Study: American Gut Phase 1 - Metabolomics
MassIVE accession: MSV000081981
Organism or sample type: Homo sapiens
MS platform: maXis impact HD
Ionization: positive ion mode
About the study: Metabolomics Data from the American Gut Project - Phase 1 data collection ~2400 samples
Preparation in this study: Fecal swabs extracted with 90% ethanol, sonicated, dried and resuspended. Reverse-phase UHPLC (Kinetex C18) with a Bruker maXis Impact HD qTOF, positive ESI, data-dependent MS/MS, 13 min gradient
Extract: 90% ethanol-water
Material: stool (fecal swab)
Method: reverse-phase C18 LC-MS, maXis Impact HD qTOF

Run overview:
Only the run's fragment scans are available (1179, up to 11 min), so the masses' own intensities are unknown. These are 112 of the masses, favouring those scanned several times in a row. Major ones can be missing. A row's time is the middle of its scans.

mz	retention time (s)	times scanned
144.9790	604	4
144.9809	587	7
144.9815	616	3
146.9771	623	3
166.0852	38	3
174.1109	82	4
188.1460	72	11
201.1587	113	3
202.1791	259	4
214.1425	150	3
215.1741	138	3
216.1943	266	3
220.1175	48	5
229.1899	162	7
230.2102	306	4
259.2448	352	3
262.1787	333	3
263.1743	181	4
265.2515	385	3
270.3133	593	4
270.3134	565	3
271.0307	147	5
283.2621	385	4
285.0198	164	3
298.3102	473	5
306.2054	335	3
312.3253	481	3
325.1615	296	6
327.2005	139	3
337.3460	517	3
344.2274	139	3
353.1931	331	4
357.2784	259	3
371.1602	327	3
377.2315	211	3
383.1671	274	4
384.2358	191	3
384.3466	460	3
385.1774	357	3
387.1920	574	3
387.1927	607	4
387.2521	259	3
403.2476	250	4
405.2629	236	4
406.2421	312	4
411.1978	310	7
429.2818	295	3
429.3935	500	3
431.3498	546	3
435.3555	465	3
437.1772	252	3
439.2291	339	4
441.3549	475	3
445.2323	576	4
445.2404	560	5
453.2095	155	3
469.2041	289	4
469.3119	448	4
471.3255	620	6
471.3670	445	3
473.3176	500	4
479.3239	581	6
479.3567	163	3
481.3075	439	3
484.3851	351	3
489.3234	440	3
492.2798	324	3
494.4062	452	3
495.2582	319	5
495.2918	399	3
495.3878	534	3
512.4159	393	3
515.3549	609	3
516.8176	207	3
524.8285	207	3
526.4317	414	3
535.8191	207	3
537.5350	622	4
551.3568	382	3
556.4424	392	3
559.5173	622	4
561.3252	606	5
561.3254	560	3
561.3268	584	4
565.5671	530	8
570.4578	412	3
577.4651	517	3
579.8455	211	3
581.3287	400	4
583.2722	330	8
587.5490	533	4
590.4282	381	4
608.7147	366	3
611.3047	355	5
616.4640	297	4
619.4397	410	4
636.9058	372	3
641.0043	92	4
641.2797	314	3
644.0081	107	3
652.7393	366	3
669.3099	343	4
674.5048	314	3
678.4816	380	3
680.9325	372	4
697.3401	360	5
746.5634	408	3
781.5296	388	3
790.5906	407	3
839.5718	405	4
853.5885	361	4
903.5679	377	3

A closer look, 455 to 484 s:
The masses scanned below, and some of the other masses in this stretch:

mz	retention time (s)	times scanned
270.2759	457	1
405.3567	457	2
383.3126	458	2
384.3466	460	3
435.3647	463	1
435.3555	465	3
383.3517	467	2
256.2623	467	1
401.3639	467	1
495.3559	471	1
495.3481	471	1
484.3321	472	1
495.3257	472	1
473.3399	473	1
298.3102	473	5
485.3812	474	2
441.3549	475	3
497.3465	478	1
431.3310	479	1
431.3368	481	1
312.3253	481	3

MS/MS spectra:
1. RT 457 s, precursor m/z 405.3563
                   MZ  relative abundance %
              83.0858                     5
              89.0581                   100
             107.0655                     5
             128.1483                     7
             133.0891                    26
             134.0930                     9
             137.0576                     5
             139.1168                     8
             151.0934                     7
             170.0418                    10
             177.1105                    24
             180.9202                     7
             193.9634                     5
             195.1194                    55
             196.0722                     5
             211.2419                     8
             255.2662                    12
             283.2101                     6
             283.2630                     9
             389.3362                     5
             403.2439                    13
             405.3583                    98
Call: Ion formula probably C23H49O5+. This scan alone may not settle the call. Much of the strong signal is not assigned to this ion.

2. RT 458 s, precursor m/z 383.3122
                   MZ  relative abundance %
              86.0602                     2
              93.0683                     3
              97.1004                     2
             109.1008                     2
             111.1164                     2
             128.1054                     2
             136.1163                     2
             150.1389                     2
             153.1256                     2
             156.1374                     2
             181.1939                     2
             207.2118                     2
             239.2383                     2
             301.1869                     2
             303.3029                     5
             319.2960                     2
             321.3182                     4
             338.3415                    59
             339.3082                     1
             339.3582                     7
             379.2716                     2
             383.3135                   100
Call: Ion formula probably C21H44NaO4+. This ion alone may not settle the call.

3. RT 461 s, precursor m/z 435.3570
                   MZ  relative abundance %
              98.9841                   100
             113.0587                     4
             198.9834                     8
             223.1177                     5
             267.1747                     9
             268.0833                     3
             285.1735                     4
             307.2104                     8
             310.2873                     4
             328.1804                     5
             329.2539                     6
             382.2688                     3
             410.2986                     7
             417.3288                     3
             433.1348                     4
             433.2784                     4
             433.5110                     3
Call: [M+H]+ of C24H51O4P; a weak lead is Tris(2-ethylhexyl)phosphate, CCCCC(CC)COP(=O)(OCC(CC)CCCC)OCC(CC)CCCC or something close to it. Likely class: Organic phosphoric acids and derivatives. This scan alone may not settle the call.
Peaks: 98.9841 H4O4P+
Possible structures for C24H51O4P [M+H]+ (probability): Tris(2-ethylhexyl)phosphate, CCCCC(CC)COP(=O)(OCC(CC)CCCC)OCC(CC)CCCC (35%); didodecyl hydrogen phosphate, CCCCCCCCCCCCOP(=O)(O)OCCCCCCCCCCCC (3%); something else (62%)

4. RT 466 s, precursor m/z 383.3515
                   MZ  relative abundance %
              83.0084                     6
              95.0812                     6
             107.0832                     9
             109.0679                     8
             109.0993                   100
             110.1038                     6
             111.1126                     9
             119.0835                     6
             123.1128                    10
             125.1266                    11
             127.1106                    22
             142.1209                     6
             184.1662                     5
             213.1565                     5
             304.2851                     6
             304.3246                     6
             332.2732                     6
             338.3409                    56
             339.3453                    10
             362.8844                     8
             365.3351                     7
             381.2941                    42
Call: Composition C24H47O3+; not identified further. This scan alone may not settle the call. Much of the strong signal is not assigned to this ion.

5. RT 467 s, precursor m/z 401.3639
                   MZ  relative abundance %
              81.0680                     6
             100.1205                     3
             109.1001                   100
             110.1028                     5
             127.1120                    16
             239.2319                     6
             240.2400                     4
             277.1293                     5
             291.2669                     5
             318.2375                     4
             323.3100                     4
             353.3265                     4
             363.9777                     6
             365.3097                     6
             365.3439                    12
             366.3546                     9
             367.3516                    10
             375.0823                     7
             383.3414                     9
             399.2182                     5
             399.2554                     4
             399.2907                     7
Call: Ion formula probably C24H49O4+. This ion alone may not settle the call.
Peaks: 109.1001 C8H13+; 127.1120 C8H15O+

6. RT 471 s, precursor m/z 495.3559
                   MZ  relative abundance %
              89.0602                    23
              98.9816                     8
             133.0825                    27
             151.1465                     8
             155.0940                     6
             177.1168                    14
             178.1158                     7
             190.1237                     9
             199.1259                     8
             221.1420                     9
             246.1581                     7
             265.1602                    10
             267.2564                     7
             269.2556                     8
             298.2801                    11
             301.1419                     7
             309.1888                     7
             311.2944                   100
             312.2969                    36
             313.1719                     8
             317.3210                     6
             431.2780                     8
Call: Ion formula probably C24H52N2O6P+. This scan alone may not settle the call.
Peaks: 311.2944 C20H39O2+ (loss of C4H13N2O4P); 317.3210 C23H41+

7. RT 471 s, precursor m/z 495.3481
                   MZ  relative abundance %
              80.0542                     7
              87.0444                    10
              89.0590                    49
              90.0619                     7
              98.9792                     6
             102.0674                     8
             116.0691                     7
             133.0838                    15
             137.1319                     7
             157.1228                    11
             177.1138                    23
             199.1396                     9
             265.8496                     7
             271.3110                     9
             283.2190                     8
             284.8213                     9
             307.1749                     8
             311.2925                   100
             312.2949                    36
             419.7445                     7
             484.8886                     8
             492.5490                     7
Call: Ion formula probably C32H47O4+. This scan alone may not settle the call.
Peaks: 87.0444 C4H7O2+; 137.1319 C10H17+; 157.1228 C9H17O2+; 311.2925 C20H39O2+ (loss of C12H8O2)

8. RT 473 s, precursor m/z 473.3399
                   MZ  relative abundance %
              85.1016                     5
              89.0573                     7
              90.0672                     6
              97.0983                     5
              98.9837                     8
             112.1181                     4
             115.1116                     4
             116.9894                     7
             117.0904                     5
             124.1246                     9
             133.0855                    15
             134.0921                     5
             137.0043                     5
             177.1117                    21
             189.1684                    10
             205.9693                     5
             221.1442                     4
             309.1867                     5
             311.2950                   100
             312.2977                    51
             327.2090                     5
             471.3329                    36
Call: Ion formula probably C31H46NaO2+. This scan alone may not settle the call.

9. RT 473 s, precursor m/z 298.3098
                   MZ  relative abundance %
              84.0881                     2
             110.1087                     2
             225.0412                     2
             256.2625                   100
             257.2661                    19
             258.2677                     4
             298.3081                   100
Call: Ion C19H40NO+, likely [M+H]+ of C19H39NO; structure open. This scan alone may not settle the call.
Peaks: 256.2625 C16H34NO+ (loss of C3H6); 298.3081 C19H40NO+ precursor

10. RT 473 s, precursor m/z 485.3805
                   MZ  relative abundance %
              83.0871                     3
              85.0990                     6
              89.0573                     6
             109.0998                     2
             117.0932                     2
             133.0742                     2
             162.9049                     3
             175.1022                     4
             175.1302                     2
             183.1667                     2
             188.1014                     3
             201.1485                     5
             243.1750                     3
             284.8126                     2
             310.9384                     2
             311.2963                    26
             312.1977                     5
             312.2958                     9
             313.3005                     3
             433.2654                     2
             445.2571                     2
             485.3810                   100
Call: Ion formula probably C28H53O6+. This scan alone may not settle the call.

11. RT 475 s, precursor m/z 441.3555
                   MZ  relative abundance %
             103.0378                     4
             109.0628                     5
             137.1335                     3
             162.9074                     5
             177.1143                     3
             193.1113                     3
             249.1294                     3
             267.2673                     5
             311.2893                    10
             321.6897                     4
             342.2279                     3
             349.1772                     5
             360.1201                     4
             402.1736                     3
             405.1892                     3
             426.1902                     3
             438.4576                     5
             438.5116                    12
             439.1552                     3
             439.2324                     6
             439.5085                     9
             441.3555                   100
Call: Ion formula probably C26H49O5+. This scan alone may not settle the call.

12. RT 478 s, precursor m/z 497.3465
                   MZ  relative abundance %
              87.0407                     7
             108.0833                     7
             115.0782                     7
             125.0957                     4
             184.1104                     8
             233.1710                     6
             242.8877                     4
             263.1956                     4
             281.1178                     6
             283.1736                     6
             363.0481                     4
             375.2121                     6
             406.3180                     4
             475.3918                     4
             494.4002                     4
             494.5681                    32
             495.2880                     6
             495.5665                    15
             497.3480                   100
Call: Ion formula probably C28H49O7+. This scan alone may not settle the call.

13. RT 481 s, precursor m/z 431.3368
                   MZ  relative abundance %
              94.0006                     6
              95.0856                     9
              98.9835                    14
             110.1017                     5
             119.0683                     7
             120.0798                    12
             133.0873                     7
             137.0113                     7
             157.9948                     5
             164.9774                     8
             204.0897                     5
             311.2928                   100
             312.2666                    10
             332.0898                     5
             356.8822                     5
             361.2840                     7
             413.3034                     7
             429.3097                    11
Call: Small ions: 120.0798 C8H10N+, 95.0856 C7H11+.

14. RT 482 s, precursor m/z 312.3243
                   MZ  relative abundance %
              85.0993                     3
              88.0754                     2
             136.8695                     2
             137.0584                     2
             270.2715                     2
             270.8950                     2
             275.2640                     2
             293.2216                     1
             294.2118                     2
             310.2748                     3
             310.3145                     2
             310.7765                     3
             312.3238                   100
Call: Ion formula probably C20H42NO+. This scan alone may not settle the call.

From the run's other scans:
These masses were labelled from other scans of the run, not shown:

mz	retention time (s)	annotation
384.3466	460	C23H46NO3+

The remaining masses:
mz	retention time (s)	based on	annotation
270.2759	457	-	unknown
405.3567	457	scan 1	tentatively C23H49O5+ (the spectrum may be mixed)
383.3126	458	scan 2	tentatively C21H44NaO4+
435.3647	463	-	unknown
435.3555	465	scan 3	tentatively Tris(2-ethylhexyl)phosphate or an isomer, C24H51O4P [M+H]+, usually a lab contaminant
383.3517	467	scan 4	probably C24H47O3+ (the spectrum may be mixed)
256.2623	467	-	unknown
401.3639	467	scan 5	tentatively C24H49O4+
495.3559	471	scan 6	tentatively C24H52N2O6P+
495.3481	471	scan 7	tentatively C32H47O4+
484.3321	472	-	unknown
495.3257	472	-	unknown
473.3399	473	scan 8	tentatively C31H46NaO2+
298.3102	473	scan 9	probably C19H39NO [M+H]+
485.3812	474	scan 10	tentatively C28H53O6+
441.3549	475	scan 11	tentatively C26H49O5+
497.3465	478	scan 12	tentatively C28H49O7+
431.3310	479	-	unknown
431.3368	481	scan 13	unknown
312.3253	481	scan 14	tentatively C20H42NO+